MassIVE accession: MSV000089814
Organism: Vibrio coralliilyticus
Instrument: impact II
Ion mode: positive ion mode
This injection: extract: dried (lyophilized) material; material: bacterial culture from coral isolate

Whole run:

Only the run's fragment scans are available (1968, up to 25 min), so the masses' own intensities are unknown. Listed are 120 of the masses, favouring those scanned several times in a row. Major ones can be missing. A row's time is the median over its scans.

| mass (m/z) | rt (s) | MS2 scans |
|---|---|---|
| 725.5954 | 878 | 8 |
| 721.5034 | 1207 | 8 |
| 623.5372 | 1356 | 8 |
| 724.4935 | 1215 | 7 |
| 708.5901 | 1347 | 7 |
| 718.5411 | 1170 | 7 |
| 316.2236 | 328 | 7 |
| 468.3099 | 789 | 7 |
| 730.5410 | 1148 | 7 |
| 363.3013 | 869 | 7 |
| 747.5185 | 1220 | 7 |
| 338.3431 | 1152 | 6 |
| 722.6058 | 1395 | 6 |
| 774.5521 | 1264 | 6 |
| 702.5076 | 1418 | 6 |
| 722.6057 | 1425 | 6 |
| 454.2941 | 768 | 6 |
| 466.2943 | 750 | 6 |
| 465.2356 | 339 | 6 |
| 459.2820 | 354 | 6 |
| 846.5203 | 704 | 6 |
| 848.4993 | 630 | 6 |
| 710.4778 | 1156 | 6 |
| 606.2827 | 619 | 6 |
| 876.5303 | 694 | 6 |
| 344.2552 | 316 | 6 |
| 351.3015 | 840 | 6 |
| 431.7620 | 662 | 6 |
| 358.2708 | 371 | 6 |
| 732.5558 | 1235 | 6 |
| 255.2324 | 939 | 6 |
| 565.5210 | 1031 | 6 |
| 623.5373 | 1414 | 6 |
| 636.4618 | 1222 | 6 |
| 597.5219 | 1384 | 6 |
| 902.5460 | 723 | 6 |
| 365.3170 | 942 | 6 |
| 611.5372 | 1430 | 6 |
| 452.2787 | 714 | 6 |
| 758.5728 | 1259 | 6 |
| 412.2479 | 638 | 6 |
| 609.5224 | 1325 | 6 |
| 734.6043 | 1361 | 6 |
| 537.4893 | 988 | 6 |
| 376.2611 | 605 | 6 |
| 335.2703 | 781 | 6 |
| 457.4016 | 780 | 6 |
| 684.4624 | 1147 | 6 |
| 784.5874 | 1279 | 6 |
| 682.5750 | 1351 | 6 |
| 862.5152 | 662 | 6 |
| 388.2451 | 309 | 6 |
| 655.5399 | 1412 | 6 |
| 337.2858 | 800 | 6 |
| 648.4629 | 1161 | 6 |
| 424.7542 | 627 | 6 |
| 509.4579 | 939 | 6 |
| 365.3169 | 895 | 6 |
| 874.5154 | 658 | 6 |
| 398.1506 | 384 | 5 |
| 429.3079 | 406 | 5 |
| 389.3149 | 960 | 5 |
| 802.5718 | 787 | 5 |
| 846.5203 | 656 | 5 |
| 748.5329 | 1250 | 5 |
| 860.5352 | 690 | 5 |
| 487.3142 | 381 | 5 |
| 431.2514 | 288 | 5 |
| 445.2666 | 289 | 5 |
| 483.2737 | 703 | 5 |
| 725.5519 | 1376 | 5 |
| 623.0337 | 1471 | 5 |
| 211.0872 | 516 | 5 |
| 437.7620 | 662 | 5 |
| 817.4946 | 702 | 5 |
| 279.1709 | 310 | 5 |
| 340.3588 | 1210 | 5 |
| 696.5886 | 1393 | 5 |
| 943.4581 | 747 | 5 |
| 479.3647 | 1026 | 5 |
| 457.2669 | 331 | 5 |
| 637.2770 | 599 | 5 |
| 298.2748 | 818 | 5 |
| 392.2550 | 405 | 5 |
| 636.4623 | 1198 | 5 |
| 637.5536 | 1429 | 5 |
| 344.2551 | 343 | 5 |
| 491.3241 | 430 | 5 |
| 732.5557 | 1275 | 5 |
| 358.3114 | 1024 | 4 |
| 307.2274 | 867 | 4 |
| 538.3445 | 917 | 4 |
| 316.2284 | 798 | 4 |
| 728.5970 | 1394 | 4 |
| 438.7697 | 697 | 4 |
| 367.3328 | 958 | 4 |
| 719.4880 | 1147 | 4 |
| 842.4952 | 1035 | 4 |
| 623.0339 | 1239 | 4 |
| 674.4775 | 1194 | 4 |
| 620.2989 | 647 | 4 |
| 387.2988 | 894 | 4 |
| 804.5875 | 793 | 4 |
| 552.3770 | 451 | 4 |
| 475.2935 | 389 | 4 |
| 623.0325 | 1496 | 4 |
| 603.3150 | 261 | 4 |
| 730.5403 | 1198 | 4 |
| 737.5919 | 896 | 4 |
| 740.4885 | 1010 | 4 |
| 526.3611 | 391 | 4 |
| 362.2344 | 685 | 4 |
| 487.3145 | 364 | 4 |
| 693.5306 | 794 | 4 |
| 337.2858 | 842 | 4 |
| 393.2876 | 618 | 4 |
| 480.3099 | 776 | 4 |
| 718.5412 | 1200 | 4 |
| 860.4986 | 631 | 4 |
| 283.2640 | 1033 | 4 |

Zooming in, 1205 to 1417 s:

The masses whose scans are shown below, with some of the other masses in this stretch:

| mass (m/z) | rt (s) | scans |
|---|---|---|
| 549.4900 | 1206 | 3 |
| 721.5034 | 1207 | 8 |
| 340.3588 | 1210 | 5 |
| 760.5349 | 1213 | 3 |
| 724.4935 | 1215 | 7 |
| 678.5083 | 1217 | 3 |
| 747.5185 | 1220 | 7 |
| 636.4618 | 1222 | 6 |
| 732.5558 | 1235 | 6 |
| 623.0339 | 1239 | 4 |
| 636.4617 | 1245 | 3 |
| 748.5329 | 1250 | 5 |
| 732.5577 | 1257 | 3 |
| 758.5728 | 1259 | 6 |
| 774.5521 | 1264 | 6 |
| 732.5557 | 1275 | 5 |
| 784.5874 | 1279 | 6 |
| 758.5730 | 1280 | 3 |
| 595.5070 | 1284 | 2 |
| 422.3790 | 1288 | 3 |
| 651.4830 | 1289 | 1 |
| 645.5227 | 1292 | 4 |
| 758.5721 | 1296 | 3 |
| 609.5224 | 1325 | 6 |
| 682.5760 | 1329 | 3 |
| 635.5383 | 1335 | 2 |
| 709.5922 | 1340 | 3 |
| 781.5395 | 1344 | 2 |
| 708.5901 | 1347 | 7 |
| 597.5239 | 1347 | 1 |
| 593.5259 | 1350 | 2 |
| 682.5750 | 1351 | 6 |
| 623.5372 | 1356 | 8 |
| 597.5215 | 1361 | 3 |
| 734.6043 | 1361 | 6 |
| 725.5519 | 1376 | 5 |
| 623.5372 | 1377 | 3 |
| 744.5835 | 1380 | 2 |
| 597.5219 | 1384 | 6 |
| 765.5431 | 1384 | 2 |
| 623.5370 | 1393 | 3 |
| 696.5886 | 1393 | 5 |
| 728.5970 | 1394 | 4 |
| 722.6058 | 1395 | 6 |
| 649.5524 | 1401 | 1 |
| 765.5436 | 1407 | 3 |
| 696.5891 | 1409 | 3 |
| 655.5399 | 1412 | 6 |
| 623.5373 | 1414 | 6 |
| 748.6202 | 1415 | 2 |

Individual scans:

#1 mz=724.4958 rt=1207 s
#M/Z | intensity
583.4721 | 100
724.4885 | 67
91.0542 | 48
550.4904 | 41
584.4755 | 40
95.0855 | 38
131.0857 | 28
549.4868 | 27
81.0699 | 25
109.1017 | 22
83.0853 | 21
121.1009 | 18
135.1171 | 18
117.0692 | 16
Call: Level 3: PE 35:5 | C40H70NO8P | [M+H]+.
Peaks:
  81.0699: C6H9+
  83.0853: C6H11+
  91.0542: C7H7+
  95.0855: C7H11+
  109.1017: C8H13+
  117.0692: C9H9+
  121.1009: C9H13+
  131.0857: C10H11+
  135.1171: C10H15+
  549.4868: C35H65O4+ (loss of C5H6NO4P)
  583.4721: C38H63O4+ (loss of C2H8NO4P)
  724.4885: C40H71NO8P+ precursor

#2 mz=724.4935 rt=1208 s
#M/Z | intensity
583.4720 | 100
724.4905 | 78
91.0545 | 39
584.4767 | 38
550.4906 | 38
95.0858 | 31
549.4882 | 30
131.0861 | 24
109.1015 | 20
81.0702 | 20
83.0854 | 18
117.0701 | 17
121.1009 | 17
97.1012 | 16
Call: phosphatidylethanolamine; PE 35:5; C40H70NO8P; [M+H]+.
Peaks:
  81.0702: C6H9+
  83.0854: C6H11+
  91.0545: C7H7+
  95.0858: C7H11+
  97.1012: C7H13+
  109.1015: C8H13+
  117.0701: C9H9+
  121.1009: C9H13+
  131.0861: C10H11+
  549.4882: C35H65O4+ (loss of C5H6NO4P)
  583.4720: C38H63O4+ (loss of C2H8NO4P)
  724.4905: C40H71NO8P+ precursor

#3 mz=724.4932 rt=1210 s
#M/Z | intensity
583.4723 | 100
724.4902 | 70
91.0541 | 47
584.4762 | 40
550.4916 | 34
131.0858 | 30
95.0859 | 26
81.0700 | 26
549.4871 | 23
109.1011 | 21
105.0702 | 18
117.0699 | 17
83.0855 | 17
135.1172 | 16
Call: Level 3: PE 35:5 | C40H70NO8P | [M+H]+.
Peaks:
  81.0700: C6H9+
  83.0855: C6H11+
  91.0541: C7H7+
  95.0859: C7H11+
  105.0702: C8H9+
  109.1011: C8H13+
  117.0699: C9H9+
  131.0858: C10H11+
  135.1172: C10H15+
  549.4871: C35H65O4+ (loss of C5H6NO4P)
  583.4723: C38H63O4+ (loss of C2H8NO4P)
  724.4902: C40H71NO8P+ precursor

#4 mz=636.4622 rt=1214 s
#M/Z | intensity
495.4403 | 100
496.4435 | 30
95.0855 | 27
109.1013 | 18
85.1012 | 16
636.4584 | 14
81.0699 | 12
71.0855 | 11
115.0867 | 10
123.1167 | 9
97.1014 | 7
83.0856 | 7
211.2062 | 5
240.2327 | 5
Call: phosphatidylethanolamine; PE 28:0; C33H66NO8P; [M+H]+.
Peaks:
  71.0855: C5H11+
  81.0699: C6H9+
  83.0856: C6H11+
  85.1012: C6H13+
  95.0855: C7H11+
  97.1014: C7H13+
  109.1013: C8H13+
  123.1167: C9H15+
  211.2062: C14H27O+
  240.2327: C15H30NO+
  495.4403: C31H59O4+ (loss of C2H8NO4P)
  636.4584: C33H67NO8P+ precursor

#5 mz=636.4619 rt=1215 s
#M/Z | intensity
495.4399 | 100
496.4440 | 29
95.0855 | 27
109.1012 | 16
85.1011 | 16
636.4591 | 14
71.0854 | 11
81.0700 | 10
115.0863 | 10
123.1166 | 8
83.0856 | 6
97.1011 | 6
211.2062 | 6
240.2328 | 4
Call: [M+H]+ of PE 28:0, C33H66NO8P (rule-based lipid annotation).
Peaks:
  71.0854: C5H11+
  81.0700: C6H9+
  83.0856: C6H11+
  85.1011: C6H13+
  95.0855: C7H11+
  97.1011: C7H13+
  109.1012: C8H13+
  123.1166: C9H15+
  211.2062: C14H27O+
  240.2328: C15H30NO+
  495.4399: C31H59O4+ (loss of C2H8NO4P)
  636.4591: C33H67NO8P+ precursor

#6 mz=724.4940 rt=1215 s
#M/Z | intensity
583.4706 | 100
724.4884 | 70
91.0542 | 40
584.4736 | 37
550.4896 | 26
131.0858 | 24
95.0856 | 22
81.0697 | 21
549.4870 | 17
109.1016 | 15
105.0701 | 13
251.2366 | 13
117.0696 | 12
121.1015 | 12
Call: PE 35:5, C40H70NO8P, [M+H]+; phosphatidylethanolamine by its class-specific fragments. Only the total of carbons and double bonds is known.
Peaks:
  81.0697: C6H9+
  91.0542: C7H7+
  95.0856: C7H11+
  105.0701: C8H9+
  109.1016: C8H13+
  117.0696: C9H9+
  121.1015: C9H13+
  131.0858: C10H11+
  251.2366: C17H31O+
  549.4870: C35H65O4+ (loss of C5H6NO4P)
  583.4706: C38H63O4+ (loss of C2H8NO4P)
  724.4884: C40H71NO8P+ precursor

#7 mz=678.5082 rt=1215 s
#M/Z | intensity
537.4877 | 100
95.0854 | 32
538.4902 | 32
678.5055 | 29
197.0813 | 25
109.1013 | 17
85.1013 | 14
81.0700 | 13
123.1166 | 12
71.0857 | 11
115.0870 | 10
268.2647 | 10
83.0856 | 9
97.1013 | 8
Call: Fragments are those of a phosphatidylethanolamine. Mass fits PE 31:0, C36H72NO8P, as [M+H]+.
Peaks:
  71.0857: C5H11+
  81.0700: C6H9+
  83.0856: C6H11+
  85.1013: C6H13+
  95.0854: C7H11+
  97.1013: C7H13+
  109.1013: C8H13+
  123.1166: C9H15+
  197.0813: C10H13O4+
  537.4877: C34H65O4+ (loss of C2H8NO4P)
  678.5055: C36H73NO8P+ precursor

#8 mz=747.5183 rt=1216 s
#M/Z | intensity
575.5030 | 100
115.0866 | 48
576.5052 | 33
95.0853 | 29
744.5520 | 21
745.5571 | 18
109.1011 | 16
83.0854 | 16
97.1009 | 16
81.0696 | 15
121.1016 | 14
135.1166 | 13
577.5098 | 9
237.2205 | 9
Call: Likely formula C40H75O10P ([M+H]+, ion C40H76O10P+). Class: Glycerophospholipids.
Peaks:
  81.0696: C6H9+
  83.0854: C6H11+
  95.0853: C7H11+
  97.1009: C7H13+
  109.1011: C8H13+
  121.1016: C9H13+
  135.1166: C10H15+
  237.2205: C16H29O+
  575.5030: C37H67O4+ (loss of C3H9O6P)

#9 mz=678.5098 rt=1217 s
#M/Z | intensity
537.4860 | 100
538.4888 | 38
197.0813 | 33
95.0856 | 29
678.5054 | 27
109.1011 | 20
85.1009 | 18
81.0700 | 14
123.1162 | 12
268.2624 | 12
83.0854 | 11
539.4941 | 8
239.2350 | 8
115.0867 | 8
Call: [M+H]+ of PE 31:0, C36H72NO8P (rule-based lipid annotation). Sum composition; the individual chains are not resolved.
Peaks:
  81.0700: C6H9+
  83.0854: C6H11+
  85.1009: C6H13+
  95.0856: C7H11+
  109.1011: C8H13+
  123.1162: C9H15+
  197.0813: C10H13O4+
  268.2624: C17H34NO+
  537.4860: C34H65O4+ (loss of C2H8NO4P)
  678.5054: C36H73NO8P+ precursor

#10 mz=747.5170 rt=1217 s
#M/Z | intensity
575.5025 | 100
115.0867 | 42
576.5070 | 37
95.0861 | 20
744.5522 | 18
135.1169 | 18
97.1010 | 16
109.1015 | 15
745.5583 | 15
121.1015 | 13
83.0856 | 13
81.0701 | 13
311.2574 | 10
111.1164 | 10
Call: Likely formula C40H75O10P ([M+H]+, ion C40H76O10P+). Class: Glycerophospholipids.
Peaks:
  81.0701: C6H9+
  83.0856: C6H11+
  95.0861: C7H11+
  97.1010: C7H13+
  109.1015: C8H13+
  111.1164: C8H15+
  121.1015: C9H13+
  135.1169: C10H15+
  311.2574: C19H35O3+
  575.5025: C37H67O4+ (loss of C3H9O6P)

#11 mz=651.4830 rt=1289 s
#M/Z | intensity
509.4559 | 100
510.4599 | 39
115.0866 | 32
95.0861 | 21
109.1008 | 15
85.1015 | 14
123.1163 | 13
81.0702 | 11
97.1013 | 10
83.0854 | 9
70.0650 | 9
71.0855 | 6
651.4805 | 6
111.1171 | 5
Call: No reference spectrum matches. Formula: undetermined. Small ions: 123.1163 C9H15+, 115.0866 C5H11N2O+, 111.1171 C8H15+, 109.1008 C8H13+, 97.1013 C7H13+, 95.0861 C7H11+, 85.1015 C6H13+, 83.0854 C6H11+, 81.0702 C6H9+, 71.0855 C5H11+, 70.0650 C4H8N+.

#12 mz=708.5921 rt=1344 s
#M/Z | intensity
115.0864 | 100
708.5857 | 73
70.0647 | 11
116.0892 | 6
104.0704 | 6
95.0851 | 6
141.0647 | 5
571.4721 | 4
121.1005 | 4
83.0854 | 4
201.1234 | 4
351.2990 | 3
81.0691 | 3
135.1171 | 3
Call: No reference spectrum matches. Formula: undetermined. Small ions: 115.0864 C5H11N2O+, 104.0704 C4H10NO2+, 95.0851 C7H11+, 70.0647 C4H8N+.

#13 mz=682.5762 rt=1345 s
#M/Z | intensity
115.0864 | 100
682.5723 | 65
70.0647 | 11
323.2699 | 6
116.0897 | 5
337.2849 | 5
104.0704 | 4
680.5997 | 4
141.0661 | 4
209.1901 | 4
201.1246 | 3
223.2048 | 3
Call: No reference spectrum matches. Ranked ion formulas (unconfirmed): C39H76N3O6+ 0.10. Small ions: 115.0864 C5H11N2O+, 70.0647 C4H8N+.

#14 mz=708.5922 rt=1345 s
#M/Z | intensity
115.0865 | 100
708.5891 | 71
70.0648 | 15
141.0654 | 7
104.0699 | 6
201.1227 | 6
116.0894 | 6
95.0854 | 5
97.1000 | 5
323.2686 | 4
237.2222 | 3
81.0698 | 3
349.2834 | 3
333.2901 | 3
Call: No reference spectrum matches. Formula: undetermined. Small ions: 141.0654 C6H9N2O2+, 115.0865 C5H11N2O+, 104.0699 C4H10NO2+, 95.0854 C7H11+, 70.0648 C4H8N+. Commonly read as 70.0648 (proline immonium), though other structures fit.

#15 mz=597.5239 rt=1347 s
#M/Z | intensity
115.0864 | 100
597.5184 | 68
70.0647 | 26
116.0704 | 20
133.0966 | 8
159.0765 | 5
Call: [M+H]+ of C35H68N2O5; a weak lead is 5-amino-2-(9-undecanoyloxynonadecanoylamino)pentanoic acid, CCCCCCCCCCC(=O)OC(CCCCCCCCCC)CCCCCCCC(=O)NC(CCCN)C(=O)O or something close to it.
Peaks:
  70.0647: C4H8N+
  115.0864: C5H11N2O+
  116.0704: C5H10NO2+
  133.0966: C5H13N2O2+
  159.0765: C6H11N2O3+
  597.5184: C35H69N2O5+ precursor

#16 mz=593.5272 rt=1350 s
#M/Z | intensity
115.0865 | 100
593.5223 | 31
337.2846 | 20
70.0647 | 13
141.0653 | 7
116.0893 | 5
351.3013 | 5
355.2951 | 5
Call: Best ion formula, uncertain: C36H69N2O4+.
Peaks:
  70.0647: C4H8N+
  115.0865: C5H11N2O+
  141.0653: C6H9N2O2+
  337.2846: C20H37N2O2+
  351.3013: C21H39N2O2+
  355.2951: C20H39N2O3+
  593.5223: C36H69N2O4+ precursor
Possible structures for C36H68N2O4 [M+H]+ (probability):
  CCCCCCCCCCCCCCCC(=O)OC(CCCCCCCCCCCC)CC(=O)NC1CCCNC1=O (in silico) (12%)
  not listed (88%)

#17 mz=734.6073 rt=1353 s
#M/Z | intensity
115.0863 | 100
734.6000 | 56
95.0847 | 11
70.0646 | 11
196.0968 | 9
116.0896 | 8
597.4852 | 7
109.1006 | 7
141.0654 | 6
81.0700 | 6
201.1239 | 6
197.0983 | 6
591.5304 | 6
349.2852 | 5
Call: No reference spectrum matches. Formula: undetermined. Small ions: 141.0654 C6H9N2O2+, 115.0863 C5H11N2O+, 109.1006 C8H13+, 95.0847 C7H11+, 81.0700 C6H9+, 70.0646 C4H8N+.

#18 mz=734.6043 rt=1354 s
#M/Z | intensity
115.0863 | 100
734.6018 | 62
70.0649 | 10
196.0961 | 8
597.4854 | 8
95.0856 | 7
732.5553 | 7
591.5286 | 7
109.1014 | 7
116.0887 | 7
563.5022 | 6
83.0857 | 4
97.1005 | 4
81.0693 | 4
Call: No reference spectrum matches. Formula: undetermined. Small ions: 115.0863 C5H11N2O+, 109.1014 C8H13+, 95.0856 C7H11+, 70.0649 C4H8N+.

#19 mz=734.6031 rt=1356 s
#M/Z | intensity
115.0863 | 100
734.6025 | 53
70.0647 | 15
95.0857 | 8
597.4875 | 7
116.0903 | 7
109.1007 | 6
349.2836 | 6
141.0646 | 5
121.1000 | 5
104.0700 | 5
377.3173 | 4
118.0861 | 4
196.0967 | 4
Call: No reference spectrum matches. Formula: undetermined. Small ions: 115.0863 C5H11N2O+, 109.1007 C8H13+, 95.0857 C7H11+, 70.0647 C4H8N+.

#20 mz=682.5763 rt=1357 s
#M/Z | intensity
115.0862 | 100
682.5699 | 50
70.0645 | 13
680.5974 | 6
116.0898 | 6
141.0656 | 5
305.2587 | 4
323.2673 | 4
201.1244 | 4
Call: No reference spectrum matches. Formula: undetermined. Small ions: 115.0862 C5H11N2O+, 70.0645 C4H8N+.

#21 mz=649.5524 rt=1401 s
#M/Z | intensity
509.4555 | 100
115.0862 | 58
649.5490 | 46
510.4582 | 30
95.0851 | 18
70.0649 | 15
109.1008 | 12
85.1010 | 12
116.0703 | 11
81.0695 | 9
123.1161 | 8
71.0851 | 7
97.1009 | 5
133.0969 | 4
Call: [M+H]+ of C39H72N2O5; a weak lead is CCCCCCCC=CCC=CCCCCCCCCCCCC(=O)OC(CCC)CCCCCC(=O)NC(CCCN)C(=O)O or something close to it.
Peaks:
  70.0649: C4H8N+
  71.0851: C5H11+
  81.0695: C6H9+
  85.1010: C6H13+
  95.0851: C7H11+
  97.1009: C7H13+
  109.1008: C8H13+
  115.0862: C5H11N2O+
  116.0703: C5H10NO2+
  123.1161: C9H15+
  133.0969: C5H13N2O2+
  509.4555: C32H61O4+ (loss of C7H12N2O)
  649.5490: C39H73N2O5+ precursor

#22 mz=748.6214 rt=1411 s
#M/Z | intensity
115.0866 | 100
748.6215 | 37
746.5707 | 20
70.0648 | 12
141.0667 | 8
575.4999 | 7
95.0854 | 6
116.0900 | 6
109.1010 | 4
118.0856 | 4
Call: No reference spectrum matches. Formula: undetermined. Small ions: 115.0866 C5H11N2O+, 95.0854 C7H11+, 70.0648 C4H8N+.

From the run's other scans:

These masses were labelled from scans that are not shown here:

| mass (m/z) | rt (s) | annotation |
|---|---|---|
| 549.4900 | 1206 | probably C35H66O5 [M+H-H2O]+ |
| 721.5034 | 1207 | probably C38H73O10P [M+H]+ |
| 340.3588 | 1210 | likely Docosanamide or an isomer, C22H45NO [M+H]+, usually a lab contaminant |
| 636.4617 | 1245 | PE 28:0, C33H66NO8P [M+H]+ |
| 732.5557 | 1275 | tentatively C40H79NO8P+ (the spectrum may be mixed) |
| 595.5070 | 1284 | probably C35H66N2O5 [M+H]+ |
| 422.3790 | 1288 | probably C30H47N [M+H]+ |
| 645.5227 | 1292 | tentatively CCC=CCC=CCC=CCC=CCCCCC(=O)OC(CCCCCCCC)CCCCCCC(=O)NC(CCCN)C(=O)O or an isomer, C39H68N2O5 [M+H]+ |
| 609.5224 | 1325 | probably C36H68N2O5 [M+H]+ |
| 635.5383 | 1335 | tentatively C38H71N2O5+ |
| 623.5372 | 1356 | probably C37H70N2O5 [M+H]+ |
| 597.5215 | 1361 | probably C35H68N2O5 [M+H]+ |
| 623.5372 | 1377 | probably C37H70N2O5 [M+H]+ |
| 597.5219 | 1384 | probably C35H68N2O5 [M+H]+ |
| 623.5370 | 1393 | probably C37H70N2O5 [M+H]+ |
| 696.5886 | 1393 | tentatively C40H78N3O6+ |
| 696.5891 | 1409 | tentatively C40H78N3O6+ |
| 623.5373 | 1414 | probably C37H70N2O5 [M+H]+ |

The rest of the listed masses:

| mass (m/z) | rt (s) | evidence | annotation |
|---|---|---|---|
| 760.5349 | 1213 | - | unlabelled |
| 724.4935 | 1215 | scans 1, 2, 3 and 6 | PE 35:5, C40H70NO8P [M+H]+ |
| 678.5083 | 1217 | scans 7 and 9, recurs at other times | PE 31:0, C36H72NO8P [M+H]+ (perhaps background, or a peak's tail) |
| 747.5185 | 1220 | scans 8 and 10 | probably C40H75O10P [M+H]+ |
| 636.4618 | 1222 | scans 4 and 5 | PE 28:0, C33H66NO8P [M+H]+ |
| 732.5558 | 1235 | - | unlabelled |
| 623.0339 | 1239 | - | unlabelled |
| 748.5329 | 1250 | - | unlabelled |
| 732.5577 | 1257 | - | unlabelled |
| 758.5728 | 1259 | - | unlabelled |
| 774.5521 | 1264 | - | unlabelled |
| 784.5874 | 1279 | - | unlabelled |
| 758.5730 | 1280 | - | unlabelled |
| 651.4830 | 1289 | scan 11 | unlabelled |
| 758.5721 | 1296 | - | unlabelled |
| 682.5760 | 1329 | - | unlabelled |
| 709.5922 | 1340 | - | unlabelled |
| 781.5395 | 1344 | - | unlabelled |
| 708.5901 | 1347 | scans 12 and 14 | unlabelled |
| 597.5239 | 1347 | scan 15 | tentatively 5-amino-2-(9-undecanoyloxynonadecanoylamino)pentanoic acid or an isomer, C35H68N2O5 [M+H]+ |
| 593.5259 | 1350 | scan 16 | tentatively C36H69N2O4+ |
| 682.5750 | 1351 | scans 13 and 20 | unlabelled |
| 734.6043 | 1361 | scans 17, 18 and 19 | unlabelled |
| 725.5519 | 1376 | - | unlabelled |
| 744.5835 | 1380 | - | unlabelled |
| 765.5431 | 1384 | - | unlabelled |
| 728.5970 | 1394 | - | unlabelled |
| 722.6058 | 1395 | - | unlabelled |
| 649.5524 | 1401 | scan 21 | tentatively CCCCCCCC=CCC=CCCCCCCCCCCCC(=O)OC(CCC)CCCCCC(=O)NC(CCCN)C(=O)O or an isomer, C39H72N2O5 [M+H]+ |
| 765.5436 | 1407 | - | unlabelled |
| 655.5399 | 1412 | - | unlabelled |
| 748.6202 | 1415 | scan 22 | unlabelled |